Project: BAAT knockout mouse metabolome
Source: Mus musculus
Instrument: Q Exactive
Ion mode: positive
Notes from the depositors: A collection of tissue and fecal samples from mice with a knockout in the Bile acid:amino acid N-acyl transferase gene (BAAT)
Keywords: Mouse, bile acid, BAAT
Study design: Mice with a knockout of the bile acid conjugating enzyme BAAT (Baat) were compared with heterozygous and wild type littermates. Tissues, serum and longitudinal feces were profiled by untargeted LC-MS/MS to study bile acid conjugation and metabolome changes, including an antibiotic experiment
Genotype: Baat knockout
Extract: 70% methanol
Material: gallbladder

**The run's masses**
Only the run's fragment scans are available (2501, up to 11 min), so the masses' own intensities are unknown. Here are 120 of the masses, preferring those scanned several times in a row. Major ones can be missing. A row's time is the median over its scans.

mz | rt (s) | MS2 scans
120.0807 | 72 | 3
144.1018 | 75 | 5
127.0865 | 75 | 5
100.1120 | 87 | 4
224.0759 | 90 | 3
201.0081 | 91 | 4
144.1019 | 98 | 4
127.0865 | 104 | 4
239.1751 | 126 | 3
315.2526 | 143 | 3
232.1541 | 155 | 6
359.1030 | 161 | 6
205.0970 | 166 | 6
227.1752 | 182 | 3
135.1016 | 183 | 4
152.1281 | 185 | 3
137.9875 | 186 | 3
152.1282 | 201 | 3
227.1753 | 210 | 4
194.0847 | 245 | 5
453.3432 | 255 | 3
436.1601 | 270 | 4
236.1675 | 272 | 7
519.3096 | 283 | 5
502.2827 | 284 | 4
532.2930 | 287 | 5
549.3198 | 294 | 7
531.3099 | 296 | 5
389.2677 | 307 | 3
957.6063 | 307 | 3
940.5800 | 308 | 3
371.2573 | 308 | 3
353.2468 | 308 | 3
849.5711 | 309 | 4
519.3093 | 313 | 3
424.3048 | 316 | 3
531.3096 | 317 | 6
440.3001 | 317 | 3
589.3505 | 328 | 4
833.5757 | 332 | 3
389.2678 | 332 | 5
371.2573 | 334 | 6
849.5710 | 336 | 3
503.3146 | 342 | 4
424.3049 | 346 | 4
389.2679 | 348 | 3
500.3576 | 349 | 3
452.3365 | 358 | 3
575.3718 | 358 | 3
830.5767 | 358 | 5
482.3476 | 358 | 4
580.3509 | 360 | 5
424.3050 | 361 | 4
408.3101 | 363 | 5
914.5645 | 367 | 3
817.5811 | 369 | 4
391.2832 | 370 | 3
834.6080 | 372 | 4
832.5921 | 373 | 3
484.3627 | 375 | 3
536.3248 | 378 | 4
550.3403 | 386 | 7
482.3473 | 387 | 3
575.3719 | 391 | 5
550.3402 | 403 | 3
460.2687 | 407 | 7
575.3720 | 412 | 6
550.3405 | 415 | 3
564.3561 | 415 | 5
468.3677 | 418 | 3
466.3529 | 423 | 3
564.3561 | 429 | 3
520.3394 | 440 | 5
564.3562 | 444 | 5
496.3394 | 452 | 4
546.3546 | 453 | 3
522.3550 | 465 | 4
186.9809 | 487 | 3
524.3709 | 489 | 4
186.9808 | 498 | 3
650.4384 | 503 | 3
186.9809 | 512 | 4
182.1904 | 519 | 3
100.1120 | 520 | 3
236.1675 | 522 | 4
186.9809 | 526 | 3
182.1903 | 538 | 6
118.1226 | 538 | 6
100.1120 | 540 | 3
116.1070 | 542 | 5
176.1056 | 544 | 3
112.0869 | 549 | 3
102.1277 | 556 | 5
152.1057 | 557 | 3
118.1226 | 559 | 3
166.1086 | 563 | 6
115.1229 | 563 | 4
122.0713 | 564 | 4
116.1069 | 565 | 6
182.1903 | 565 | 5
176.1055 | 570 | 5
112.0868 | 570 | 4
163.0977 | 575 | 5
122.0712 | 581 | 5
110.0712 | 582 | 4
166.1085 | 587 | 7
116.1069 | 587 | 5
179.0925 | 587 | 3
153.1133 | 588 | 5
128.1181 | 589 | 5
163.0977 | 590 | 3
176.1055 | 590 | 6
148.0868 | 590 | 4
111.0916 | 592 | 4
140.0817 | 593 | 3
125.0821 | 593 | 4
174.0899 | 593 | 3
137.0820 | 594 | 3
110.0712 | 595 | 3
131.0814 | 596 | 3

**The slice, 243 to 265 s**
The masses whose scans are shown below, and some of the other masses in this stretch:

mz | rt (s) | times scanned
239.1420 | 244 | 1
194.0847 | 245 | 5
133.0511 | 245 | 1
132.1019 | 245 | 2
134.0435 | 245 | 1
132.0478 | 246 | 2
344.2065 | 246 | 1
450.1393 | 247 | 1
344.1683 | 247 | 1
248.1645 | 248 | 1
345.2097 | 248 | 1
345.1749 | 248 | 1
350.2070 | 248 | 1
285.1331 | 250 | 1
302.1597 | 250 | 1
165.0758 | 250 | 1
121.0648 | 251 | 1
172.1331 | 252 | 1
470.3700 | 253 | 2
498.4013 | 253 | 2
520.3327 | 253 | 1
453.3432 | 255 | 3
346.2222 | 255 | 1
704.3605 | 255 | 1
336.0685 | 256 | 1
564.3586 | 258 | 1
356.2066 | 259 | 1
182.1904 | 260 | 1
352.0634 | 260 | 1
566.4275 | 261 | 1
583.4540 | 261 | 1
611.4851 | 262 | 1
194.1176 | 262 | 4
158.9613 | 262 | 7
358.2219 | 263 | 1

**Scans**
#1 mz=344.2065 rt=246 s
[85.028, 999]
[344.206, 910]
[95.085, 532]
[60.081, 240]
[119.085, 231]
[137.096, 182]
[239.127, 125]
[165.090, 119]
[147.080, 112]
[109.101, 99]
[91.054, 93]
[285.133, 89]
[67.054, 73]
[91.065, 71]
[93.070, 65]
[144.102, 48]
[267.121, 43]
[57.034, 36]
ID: acylcarnitine; CAR 10:2;O2; C17H29NO6; [M+H]+. Only the carbons, unsaturation and extra oxygens of the chain are known.
Peak assignments:
  60.081 = C3H10N+
  67.054 = C5H7+
  85.028 = C4H5O2+
  91.054 = C7H7+
  93.070 = C7H9+
  95.085 = C7H11+
  109.101 = C8H13+
  119.085 = C9H11+
  137.096 = C9H13O+
  144.102 = C7H14NO2+
  147.080 = C10H11O+
  165.090 = C10H13O2+
  239.127 = C13H19O4+
  285.133 = C14H21O6+ (loss of C3H9N)
  344.206 = precursor

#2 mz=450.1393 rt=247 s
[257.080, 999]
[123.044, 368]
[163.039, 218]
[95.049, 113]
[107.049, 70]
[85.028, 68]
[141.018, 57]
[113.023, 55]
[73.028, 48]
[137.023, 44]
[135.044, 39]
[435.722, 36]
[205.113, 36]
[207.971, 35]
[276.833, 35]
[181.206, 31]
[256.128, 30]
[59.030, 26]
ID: C21H24NO10+; most likely C21H20O10 as [M+NH4]+. No structure assigned. Class: Isoflavonoids.
Possible structures for C21H20O10 [M+NH4]+ (probability):
  18% O=C1c2ccc(O)cc2OCC1c1ccc(OC2OC(C(=O)O)C(O)C(O)C2O)cc1 (in silico)
  11% Dihydrodaidzein 7-O-glucuronide, O=C1c2ccc(OC3OC(C(=O)O)C(O)C(O)C3O)cc2OCC1c1ccc(O)cc1
  71% none of these
Peak assignments:
  73.028 = C3H5O2+
  85.028 = C4H5O2+
  95.049 = C6H7O+
  107.049 = C7H7O+
  113.023 = C5H5O3+
  123.044 = C7H7O2+
  137.023 = C7H5O3+
  141.018 = C6H5O4+
  163.039 = C9H7O3+
  257.080 = C15H13O4+

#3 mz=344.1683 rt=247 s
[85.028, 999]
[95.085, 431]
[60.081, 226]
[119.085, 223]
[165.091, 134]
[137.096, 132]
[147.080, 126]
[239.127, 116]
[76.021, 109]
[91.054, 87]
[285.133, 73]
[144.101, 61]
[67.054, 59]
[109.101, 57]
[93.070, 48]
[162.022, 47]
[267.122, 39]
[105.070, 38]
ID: Small ions: 144.101 C7H14NO2+, 137.096 C9H13O+, 119.085 C9H11+, 109.101 C8H13+, 95.085 C7H11+, 91.054 C7H7+, 85.028 C4H5O2+, 67.054 C5H7+, 60.081 C3H10N+. Possible markers: 85.028 (the acylcarnitine marker). Candidate ion formulas, none certain: C20H26NO2S+, score 0.09.

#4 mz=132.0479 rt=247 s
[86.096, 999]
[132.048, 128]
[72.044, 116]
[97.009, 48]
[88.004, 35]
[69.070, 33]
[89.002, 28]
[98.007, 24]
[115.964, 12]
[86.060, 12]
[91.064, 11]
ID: Small ions: 72.044 C3H6NO+.

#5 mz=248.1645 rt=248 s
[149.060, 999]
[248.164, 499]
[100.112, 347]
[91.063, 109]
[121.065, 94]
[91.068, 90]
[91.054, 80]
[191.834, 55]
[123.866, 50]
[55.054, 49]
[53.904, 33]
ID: C15H22NO2+; most likely C15H21NO2 as [M+H]+. No structure assigned. Class: Organooxygen compounds.
Peak assignments:
  55.054 = C4H7+
  91.054 = C7H7+
  100.112 = C6H14N+
  121.065 = C8H9O+
  149.060 = C9H9O2+ (loss of C6H13N)
  248.164 = precursor

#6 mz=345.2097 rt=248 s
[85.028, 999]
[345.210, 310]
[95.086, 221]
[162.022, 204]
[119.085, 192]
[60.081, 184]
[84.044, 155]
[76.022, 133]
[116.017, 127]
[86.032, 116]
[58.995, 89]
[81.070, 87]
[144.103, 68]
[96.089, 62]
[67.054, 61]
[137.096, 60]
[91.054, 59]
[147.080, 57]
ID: A weak lead: CAR 10:2;O2, C17H29NO6, [M+H]+. The selected precursor is its M+1 isotope peak.

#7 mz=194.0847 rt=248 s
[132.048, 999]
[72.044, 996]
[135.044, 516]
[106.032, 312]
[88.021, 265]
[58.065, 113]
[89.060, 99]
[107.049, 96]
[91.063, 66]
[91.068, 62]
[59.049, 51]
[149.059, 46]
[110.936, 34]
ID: C7H16NO3S+; most likely C7H15NO3S as [M+H]+. No structure assigned.
Possible structures for C7H15NO3S [M+H]+ (probability):
  10% CN(C)C(=S)OCCOCCO (in silico)
  3% CC(OCCO)SC(=O)N(C)C (in silico)
  87% none of these
Peak assignments:
  58.065 = C3H8N+
  59.049 = C3H7O+
  72.044 = C3H6NO+
  88.021 = C3H6NS+
  89.060 = C4H9O2+
  106.032 = C3H8NOS+ (loss of C4H8O2)
  107.049 = C7H7O+
  132.048 = C5H10NOS+ (loss of C2H6O2)

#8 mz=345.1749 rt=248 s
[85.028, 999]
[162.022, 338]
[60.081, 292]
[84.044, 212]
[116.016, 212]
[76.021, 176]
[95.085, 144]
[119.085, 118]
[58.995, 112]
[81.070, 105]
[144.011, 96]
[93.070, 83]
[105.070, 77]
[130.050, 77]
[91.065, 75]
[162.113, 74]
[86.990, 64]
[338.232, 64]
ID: Small ions: 162.113 C7H16NO3+, 130.050 C5H8NO3+, 119.085 C9H11+, 105.070 C8H9+, 95.085 C7H11+, 93.070 C7H9+, 85.028 C4H5O2+, 84.044 C4H6NO+, 81.070 C6H9+, 60.081 C3H10N+. Possible markers: 85.028 (the acylcarnitine marker), 84.044 (glutamate or glutamine fragment).

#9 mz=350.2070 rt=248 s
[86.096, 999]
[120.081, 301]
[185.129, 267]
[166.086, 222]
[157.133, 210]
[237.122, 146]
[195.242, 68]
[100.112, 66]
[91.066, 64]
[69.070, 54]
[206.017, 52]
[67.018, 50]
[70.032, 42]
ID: Likely Ile-Ala-Phe, CCC(C)C(N)C(=O)NC(C)C(=O)NC(Cc1ccccc1)C(=O)O or a close isomer (C18H27N3O4, [M+H]+). Class: Polypeptides.
Peak assignments:
  67.018 = C4H3O+
  69.070 = C5H9+
  86.096 = C5H12N+
  100.112 = C6H14N+
  120.081 = C8H10N+
  157.133 = C8H17N2O+
  166.086 = C9H12NO2+
  185.129 = C9H17N2O2+

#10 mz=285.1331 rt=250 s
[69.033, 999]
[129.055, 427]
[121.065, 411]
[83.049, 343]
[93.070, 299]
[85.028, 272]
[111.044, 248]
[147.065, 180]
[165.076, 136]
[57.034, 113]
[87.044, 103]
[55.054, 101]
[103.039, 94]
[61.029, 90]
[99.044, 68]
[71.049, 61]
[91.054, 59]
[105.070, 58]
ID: C14H21O6+; most likely C14H20O6 as [M+H]+. No structure assigned.
Possible structures for C14H20O6 [M+H]+ (probability):
  11% Cc1ccc(C2OCC(O)C(C(O)C(O)CO)O2)cc1
  9% Cc1ccc(C2OC(CO)C(O)C(C(O)CO)O2)cc1
  6% OCC(O)C1OCc2ccccc2COC1C(O)CO
  74% none of these
Peak assignments:
  55.054 = C4H7+
  57.034 = C3H5O+
  61.029 = C2H5O2+
  69.033 = C4H5O+
  71.049 = C4H7O+
  83.049 = C5H7O+
  85.028 = C4H5O2+
  87.044 = C4H7O2+
  91.054 = C7H7+
  93.070 = C7H9+
  99.044 = C5H7O2+
  103.039 = C4H7O3+
  105.070 = C8H9+
  111.044 = C6H7O2+
  121.065 = C8H9O+
  129.055 = C6H9O3+
  147.065 = C6H11O4+
  165.076 = C6H13O5+

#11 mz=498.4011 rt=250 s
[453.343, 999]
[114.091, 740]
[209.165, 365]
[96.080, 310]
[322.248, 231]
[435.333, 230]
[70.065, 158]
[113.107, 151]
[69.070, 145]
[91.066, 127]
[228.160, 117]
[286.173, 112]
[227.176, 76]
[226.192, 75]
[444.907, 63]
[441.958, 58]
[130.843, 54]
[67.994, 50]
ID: Precursor loses C2H7N to 453.343. Candidate ion formulas, none certain: C26H52N5O4+, score 0.51. Top candidate: [M+H]+ of C26H51N5O4. If C26H52N5O4+: assigned product ions: 453.343 C24H45N4O4+, 435.333 C24H43N4O3+, 322.248 C18H32N3O2+, 228.160 C12H22NO3+, 227.176 C12H23N2O2+, 209.165 C12H21N2O+, 114.091 C6H12NO+, 113.107 C6H13N2+, 96.080 C6H10N+, 70.065 C4H8N+, 69.070 C5H9+.

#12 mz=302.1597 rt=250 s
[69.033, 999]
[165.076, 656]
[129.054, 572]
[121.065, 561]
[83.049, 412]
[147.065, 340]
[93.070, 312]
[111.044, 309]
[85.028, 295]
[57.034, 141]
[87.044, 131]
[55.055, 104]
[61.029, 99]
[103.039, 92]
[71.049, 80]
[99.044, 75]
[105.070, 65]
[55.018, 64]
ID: Appears at about the same time as scan 10, and together they fit one molecule, C14H20O6, as [M+H]+ there and [M+NH4]+ here. The ion is then C14H24NO6+.
Possible structures for C14H20O6 [M+NH4]+ (probability):
  17% Cc1ccc(C2OC(CO)C(O)C(C(O)CO)O2)cc1
  12% Cc1ccc(C2OCC(O)C(C(O)C(O)CO)O2)cc1
  71% none of these
Peak assignments:
  55.018 = C3H3O+
  55.055 = C4H7+
  57.034 = C3H5O+
  61.029 = C2H5O2+
  69.033 = C4H5O+
  71.049 = C4H7O+
  83.049 = C5H7O+
  85.028 = C4H5O2+
  87.044 = C4H7O2+
  93.070 = C7H9+
  99.044 = C5H7O2+
  103.039 = C4H7O3+
  105.070 = C8H9+
  111.044 = C6H7O2+
  121.065 = C8H9O+
  129.054 = C6H9O3+
  147.065 = C6H11O4+
  165.076 = C6H13O5+

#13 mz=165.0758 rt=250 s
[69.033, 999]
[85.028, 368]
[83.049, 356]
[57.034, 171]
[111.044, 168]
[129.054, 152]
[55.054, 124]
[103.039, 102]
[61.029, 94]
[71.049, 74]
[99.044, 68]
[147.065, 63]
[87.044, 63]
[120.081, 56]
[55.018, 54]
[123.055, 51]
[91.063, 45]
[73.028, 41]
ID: Ion formula C6H13O5+; adduct and structure open. Class: Organooxygen compounds.
Peak assignments:
  55.018 = C3H3O+
  55.054 = C4H7+
  57.034 = C3H5O+
  61.029 = C2H5O2+
  69.033 = C4H5O+
  71.049 = C4H7O+ (loss of C2H6O4)
  73.028 = C3H5O2+ (loss of C3H8O3)
  83.049 = C5H7O+
  85.028 = C4H5O2+
  87.044 = C4H7O2+ (loss of C2H6O3)
  99.044 = C5H7O2+
  103.039 = C4H7O3+ (loss of C2H6O2)
  111.044 = C6H7O2+ (loss of 3 H2O)
  129.054 = C6H9O3+ (loss of 2 H2O)
  147.065 = C6H11O4+ (loss of H2O)

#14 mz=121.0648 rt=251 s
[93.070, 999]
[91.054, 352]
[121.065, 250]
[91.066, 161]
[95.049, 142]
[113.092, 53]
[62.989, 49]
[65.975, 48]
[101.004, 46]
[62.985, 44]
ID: Ion formula C8H9O+; adduct and structure open. Class: Benzene and substituted derivatives.
Peak assignments:
  91.054 = C7H7+ (loss of CH2O)
  93.070 = C7H9+ (loss of CO)
  95.049 = C6H7O+ (loss of C2H2)
  121.065 = precursor

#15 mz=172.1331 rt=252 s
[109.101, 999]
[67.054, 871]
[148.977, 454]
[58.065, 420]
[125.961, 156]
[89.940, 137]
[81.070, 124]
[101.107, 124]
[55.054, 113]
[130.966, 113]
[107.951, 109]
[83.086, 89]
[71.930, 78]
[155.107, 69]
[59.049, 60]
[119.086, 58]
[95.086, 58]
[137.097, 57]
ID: Ion formula C9H18NO2+; adduct and structure open.
Peak assignments:
  55.054 = C4H7+
  59.049 = C3H7O+
  67.054 = C5H7+
  81.070 = C6H9+ (loss of C3H9NO2)
  83.086 = C6H11+ (loss of C3H7NO2)
  95.086 = C7H11+ (loss of C2H7NO2)
  109.101 = C8H13+ (loss of CH5NO2)
  119.086 = C9H11+ (loss of 2 H2O + NH3)
  137.097 = C9H13O+ (loss of H2O + NH3)
  155.107 = C9H15O2+ (loss of NH3)

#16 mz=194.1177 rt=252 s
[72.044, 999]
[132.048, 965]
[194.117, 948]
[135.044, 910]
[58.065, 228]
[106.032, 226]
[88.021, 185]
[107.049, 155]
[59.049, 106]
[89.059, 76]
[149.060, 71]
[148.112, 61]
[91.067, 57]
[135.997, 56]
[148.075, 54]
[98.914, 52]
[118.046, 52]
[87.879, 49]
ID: C11H16NO2+; most likely C11H15NO2 as [M+H]+. No structure assigned. A better scan would help confirm this.
Peak assignments:
  58.065 = C3H8N+
  59.049 = C3H7O+
  72.044 = C3H6NO+
  107.049 = C7H7O+ (loss of C4H9NO)
  135.044 = C8H7O2+ (loss of C3H9N)
  148.075 = C9H10NO+ (loss of C2H6O)
  148.112 = C10H14N+ (loss of CH2O2)
  149.060 = C9H9O2+ (loss of C2H7N)
  194.117 = precursor

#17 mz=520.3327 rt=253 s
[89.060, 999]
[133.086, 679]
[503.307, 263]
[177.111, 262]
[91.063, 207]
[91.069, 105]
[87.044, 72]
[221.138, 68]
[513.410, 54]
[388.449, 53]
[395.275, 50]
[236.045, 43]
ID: Ion formula C22H50NO12+; adduct and structure open. Class: Organooxygen compounds.
Peak assignments:
  87.044 = C4H7O2+
  89.060 = C4H9O2+
  133.086 = C6H13O3+
  177.111 = C8H17O4+
  221.138 = C10H21O5+
  503.307 = C22H47O12+ (loss of NH3)

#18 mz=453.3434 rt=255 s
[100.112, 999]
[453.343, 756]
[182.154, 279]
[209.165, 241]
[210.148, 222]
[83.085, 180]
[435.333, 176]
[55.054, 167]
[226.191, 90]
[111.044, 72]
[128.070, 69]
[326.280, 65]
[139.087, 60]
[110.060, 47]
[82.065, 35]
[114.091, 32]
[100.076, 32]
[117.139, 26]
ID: Ion formula C24H45N4O4+; adduct and structure open. Class: Lactams.
Peak assignments:
  55.054 = C4H7+
  83.085 = C6H11+
  100.112 = C6H14N+
  110.060 = C6H8NO+
  111.044 = C6H7O2+
  128.070 = C6H10NO2+
  139.087 = C7H11N2O+
  182.154 = C11H20NO+
  209.165 = C12H21N2O+
  210.148 = C12H20NO2+
  226.191 = C12H24N3O+
  326.280 = C18H36N3O2+
  435.333 = C24H43N4O3+ (loss of H2O)
  453.343 = precursor

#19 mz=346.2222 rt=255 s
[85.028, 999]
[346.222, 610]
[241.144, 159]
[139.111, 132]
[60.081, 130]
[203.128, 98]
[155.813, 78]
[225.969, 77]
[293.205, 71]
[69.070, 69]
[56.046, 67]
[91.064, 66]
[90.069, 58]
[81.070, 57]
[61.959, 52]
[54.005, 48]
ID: Lipid: CAR 10:1;O2 (C17H31NO6, [M+H]+).
Peak assignments:
  60.081 = C3H10N+
  69.070 = C5H9+
  81.070 = C6H9+
  85.028 = C4H5O2+
  139.111 = C9H15O+
  203.128 = C10H19O4+
  241.144 = C13H21O4+
  346.222 = precursor

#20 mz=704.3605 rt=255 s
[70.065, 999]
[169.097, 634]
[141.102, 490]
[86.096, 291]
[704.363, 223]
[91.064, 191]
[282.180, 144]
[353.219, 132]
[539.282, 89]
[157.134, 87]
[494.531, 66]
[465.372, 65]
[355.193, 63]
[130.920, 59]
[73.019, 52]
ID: C33H50N7O10+; most likely C33H49N7O10 as [M+H]+. No structure assigned. Class: Polypeptides.
Possible structures for C33H49N7O10 [M+H]+ (probability):
  8% CCC(C)C(NC(=O)C(C)NC(=O)C1CCCN1)C(=O)NC(C)C(=O)NC(C)C(=O)NC(CC(=O)O)C(=O)NC(Cc1ccccc1)C(=O)O (in silico)
  5% CC(C)CC(NC(=O)C(C)NC(=O)C1CCCN1)C(=O)NC(C)C(=O)NC(C)C(=O)NC(CC(=O)O)C(=O)NC(Cc1ccccc1)C(=O)O (in silico)
  87% none of these
Peak assignments:
  70.065 = C4H8N+
  86.096 = C5H12N+
  141.102 = C7H13N2O+
  157.134 = C8H17N2O+
  169.097 = C8H13N2O2+
  282.180 = C14H24N3O3+
  353.219 = C17H29N4O4+
  539.282 = C24H39N6O8+
  704.363 = precursor

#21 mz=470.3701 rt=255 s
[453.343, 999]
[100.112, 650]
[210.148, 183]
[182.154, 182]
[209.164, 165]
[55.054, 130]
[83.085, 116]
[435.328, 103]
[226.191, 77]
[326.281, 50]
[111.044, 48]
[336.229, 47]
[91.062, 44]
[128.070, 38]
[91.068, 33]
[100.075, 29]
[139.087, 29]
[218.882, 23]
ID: [M+NH4]+ of C24H44N4O4; best candidate, uncertain: O=C1CCCCC(=O)NCCCCCCNC(=O)CCCCC(=O)NCCCCCCN1. Class: Lactams.
Possible structures for C24H44N4O4 [M+NH4]+ (probability):
  66% O=C1CCCCC(=O)NCCCCCCNC(=O)CCCCC(=O)NCCCCCCN1
  34% none of these
Peak assignments:
  55.054 = C4H7+
  83.085 = C6H11+
  100.112 = C6H14N+
  111.044 = C6H7O2+
  182.154 = C11H20NO+
  209.164 = C12H21N2O+
  210.148 = C12H20NO2+
  226.191 = C12H24N3O+
  326.281 = C18H36N3O2+
  453.343 = C24H45N4O4+ (loss of NH3)

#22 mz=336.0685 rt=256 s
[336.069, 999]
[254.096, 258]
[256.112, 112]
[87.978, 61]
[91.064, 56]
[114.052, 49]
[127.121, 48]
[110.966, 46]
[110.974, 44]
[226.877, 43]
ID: Best ion formula, uncertain: C19H14NO3S+. A better scan would help confirm this.
Possible structures for C19H13NO3S [M+H]+ (probability):
  24% 3-benzo[b]quinolizin-5-ium-11-ylbenzenesulfonic acid, O=S(=O)([O-])c1cccc(-c2c3ccccc3c[n+]3ccccc23)c1
  8% 2-phenanthridin-6-ylbenzenesulfonic acid, O=S(=O)(O)c1ccccc1-c1nc2ccccc2c2ccccc12
  68% none of these
Peak assignments:
  254.096 = C19H12N+ (loss of H2O3S)
  256.112 = C19H14N+ (loss of SO3)
  336.069 = precursor

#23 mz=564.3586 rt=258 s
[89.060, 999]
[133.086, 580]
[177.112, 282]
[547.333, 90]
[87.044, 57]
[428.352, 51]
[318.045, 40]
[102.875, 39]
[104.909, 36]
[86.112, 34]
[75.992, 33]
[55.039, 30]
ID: Formula C24H50O13, ion [M+NH4]+. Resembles dodecaethylene glycol (OCCOCCOCCOCCOCCOCCOCCOCCOCCOCCOCCOCCO) but not peak for peak; possibly an isomer. Class: Organic oxygen compounds / Organooxygen compounds.
Peak assignments:
  87.044 = C4H7O2+
  89.060 = C4H9O2+
  133.086 = C6H13O3+
  177.112 = C8H17O4+
  547.333 = C24H51O13+ (loss of NH3)

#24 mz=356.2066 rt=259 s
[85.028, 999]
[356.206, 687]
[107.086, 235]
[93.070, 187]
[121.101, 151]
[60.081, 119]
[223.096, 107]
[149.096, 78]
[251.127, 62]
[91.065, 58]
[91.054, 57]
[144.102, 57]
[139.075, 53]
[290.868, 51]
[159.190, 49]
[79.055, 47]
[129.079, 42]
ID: Level 3: CAR 11:3;O2 | C18H29NO6 | [M+H]+. Only the carbons, unsaturation and extra oxygens of the chain are known.
Peak assignments:
  60.081 = C3H10N+
  79.055 = C6H7+
  85.028 = C4H5O2+
  91.054 = C7H7+
  93.070 = C7H9+
  107.086 = C8H11+
  121.101 = C9H13+
  139.075 = C8H11O2+
  144.102 = C7H14NO2+
  149.096 = C10H13O+
  223.096 = C12H15O4+
  251.127 = C14H19O4+
  356.206 = precursor

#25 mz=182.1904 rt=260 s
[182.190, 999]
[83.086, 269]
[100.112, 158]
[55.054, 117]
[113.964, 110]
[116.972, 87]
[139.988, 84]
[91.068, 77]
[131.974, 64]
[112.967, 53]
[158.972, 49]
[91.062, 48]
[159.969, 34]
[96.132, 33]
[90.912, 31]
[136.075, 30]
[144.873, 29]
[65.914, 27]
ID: Ion formula C12H24N+; adduct and structure open.

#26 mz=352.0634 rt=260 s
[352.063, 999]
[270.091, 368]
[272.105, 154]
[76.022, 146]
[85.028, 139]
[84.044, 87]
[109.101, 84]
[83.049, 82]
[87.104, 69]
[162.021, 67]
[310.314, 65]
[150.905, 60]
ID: Best ion formula, uncertain: C19H14NO4S+. A better scan would help confirm this.
Possible structures for C19H13NO4S [M+H]+ (probability):
  16% 2-(3-iminoxanthen-9-yl)benzenesulfonic acid, N=c1ccc2c(-c3ccccc3S(=O)(=O)O)c3ccccc3oc-2c1
  5% 9-oxo-10-phenylacridine-1-sulfonic acid, O=c1c2ccccc2n(-c2ccccc2)c2cccc(S(=O)(=O)O)c12
  79% none of these
Peak assignments:
  83.049 = C5H7O+
  84.044 = C4H6NO+
  85.028 = C4H5O2+
  270.091 = C19H12NO+ (loss of H2O3S)
  352.063 = precursor

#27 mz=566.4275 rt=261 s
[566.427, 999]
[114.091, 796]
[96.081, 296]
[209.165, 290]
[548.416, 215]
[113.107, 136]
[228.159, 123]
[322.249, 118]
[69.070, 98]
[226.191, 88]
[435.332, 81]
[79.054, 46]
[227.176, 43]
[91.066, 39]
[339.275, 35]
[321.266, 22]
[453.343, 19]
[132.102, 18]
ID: [M+H]+ of C30H55N5O5; best candidate, uncertain: O=C1CCCCCNC(=O)CCCCCNC(=O)CCCCCNC(=O)CCCCCNC(=O)CCCCCN1.
Possible structures for C30H55N5O5 [M+H]+ (probability):
  57% O=C1CCCCCNC(=O)CCCCCNC(=O)CCCCCNC(=O)CCCCCNC(=O)CCCCCN1
  43% none of these
Peak assignments:
  69.070 = C5H9+
  79.054 = C6H7+
  96.081 = C6H10N+
  113.107 = C6H13N2+
  114.091 = C6H12NO+
  209.165 = C12H21N2O+
  226.191 = C12H24N3O+
  227.176 = C12H23N2O2+
  228.159 = C12H22NO3+
  322.249 = C18H32N3O2+
  339.275 = C18H35N4O2+
  435.332 = C24H43N4O3+
  548.416 = C30H54N5O4+ (loss of H2O)
  566.427 = precursor

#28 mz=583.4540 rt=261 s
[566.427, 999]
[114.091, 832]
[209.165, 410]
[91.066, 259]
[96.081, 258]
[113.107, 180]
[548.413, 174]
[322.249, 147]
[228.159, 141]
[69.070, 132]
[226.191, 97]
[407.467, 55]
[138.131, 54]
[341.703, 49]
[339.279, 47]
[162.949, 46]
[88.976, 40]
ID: Appears at about the same time as scan 27, and the two masses fit one molecule, C30H55N5O5, as [M+H]+ there and [M+NH4]+ here. So this ion is probably C30H59N6O5+.
Possible structures for C30H55N5O5 [M+NH4]+ (probability):
  49% O=C1CCCCCNC(=O)CCCCCNC(=O)CCCCCNC(=O)CCCCCNC(=O)CCCCCN1
  51% none of these
Peak assignments:
  69.070 = C5H9+
  96.081 = C6H10N+
  113.107 = C6H13N2+
  114.091 = C6H12NO+
  209.165 = C12H21N2O+
  226.191 = C12H24N3O+
  228.159 = C12H22NO3+
  322.249 = C18H32N3O2+
  566.427 = C30H56N5O5+ (loss of NH3)

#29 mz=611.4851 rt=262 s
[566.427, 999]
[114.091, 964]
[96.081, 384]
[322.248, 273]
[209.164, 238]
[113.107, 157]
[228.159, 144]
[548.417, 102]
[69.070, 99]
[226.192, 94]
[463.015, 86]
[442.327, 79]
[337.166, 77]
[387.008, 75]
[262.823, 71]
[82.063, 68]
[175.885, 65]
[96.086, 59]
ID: Precursor loses C2H7N to 566.427. Small ions: 114.091 C6H12NO+, 113.107 C6H13N2+, 96.081 C6H10N+, 69.070 C5H9+. Candidate ion formulas, none certain: C32H63N6O5+, score 0.17.

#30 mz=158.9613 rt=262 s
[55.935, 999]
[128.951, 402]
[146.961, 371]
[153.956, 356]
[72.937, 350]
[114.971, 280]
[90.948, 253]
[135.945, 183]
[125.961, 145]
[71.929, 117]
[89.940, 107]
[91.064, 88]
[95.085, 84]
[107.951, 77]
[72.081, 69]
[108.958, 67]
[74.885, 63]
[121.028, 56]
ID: Likely inorganic or metal-containing ion.

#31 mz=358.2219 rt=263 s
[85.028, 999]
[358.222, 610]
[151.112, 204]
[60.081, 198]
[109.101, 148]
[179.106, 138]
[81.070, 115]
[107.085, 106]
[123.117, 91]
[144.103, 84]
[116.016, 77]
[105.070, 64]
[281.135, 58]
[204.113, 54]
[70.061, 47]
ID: CAR 11:2;O2, C18H31NO6, [M+H]+; acylcarnitine by its class-specific fragments.
Peak assignments:
  60.081 = C3H10N+
  81.070 = C6H9+
  85.028 = C4H5O2+
  105.070 = C8H9+
  107.085 = C8H11+
  109.101 = C8H13+
  123.117 = C9H15+
  144.103 = C7H14NO2+
  151.112 = C10H15O+
  179.106 = C11H15O2+
  358.222 = precursor

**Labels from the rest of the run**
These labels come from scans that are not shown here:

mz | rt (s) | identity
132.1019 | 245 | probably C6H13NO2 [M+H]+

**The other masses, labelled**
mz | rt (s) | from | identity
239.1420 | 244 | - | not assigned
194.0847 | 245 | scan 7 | probably C7H15NO3S [M+H]+
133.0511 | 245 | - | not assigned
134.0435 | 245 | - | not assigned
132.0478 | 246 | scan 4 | not assigned
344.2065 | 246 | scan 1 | CAR 10:2;O2, C17H29NO6 [M+H]+
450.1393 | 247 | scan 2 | probably C21H20O10 [M+NH4]+
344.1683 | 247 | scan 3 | not assigned
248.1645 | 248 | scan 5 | probably C15H21NO2 [M+H]+
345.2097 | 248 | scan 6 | perhaps an isotope peak of C17H30NO6+
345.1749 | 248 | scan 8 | not assigned
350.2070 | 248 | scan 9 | likely Ile-Ala-Phe or an isomer, C18H27N3O4 [M+H]+
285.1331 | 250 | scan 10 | probably C14H20O6 [M+H]+
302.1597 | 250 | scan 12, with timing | probably [M+NH4]+ of the molecule that gives 285.1331 (C14H20O6)
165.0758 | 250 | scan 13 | C6H13O5+
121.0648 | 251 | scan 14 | C8H9O+
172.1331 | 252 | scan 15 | C9H18NO2+
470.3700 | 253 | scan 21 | tentatively O=C1CCCCC(=O)NCCCCCCNC(=O)CCCCC(=O)NCCCCCCN1, C24H44N4O4 [M+NH4]+, usually a lab contaminant
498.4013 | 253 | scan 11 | not assigned
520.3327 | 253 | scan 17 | C22H50NO12+
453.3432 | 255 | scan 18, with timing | probably [M+H]+ of the molecule that gives 470.3700 (tentatively O=C1CCCCC(=O)NCCCCCCNC(=O)CCCCC(=O)NCCCCCCN1), usually a lab contaminant
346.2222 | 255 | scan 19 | CAR 10:1;O2, C17H31NO6 [M+H]+
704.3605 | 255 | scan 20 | probably C33H49N7O10 [M+H]+
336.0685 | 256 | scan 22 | tentatively C19H14NO3S+
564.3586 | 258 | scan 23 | tentatively dodecaethylene glycol or an isomer, C24H50O13 [M+NH4]+, usually a lab contaminant
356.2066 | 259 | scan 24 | CAR 11:3;O2, C18H29NO6 [M+H]+
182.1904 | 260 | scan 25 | probably C12H24N+
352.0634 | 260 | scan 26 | tentatively C19H14NO4S+
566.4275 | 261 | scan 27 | tentatively O=C1CCCCCNC(=O)CCCCCNC(=O)CCCCCNC(=O)CCCCCNC(=O)CCCCCN1, C30H55N5O5 [M+H]+, usually a lab contaminant
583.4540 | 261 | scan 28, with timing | probably [M+NH4]+ of the molecule that gives 566.4275 (C30H55N5O5), usually a lab contaminant
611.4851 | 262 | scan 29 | not assigned
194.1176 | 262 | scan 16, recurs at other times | probably C11H15NO2 [M+H]+ (perhaps background, or a peak's tail)
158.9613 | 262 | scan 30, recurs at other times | probably an inorganic or metal-containing ion (perhaps background, or a peak's tail)
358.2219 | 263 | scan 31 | CAR 11:2;O2, C18H31NO6 [M+H]+

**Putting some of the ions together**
- At 250 s, 2 masses probably come from one molecule, C14H20O6: 285.1331 [M+H]+ and 302.1597 [M+NH4]+.
- At 253 s, 2 masses probably come from one molecule, tentatively O=C1CCCCC(=O)NCCCCCCNC(=O)CCCCC(=O)NCCCCCCN1 (C24H44N4O4), usually a lab contaminant: 470.3700 [M+NH4]+ and 453.3432 [M+H]+.
- At 261 s, 2 masses probably come from one molecule, tentatively O=C1CCCCCNC(=O)CCCCCNC(=O)CCCCCNC(=O)CCCCCNC(=O)CCCCCN1 (C30H55N5O5), usually a lab contaminant: 566.4275 [M+H]+ and 583.4540 [M+NH4]+.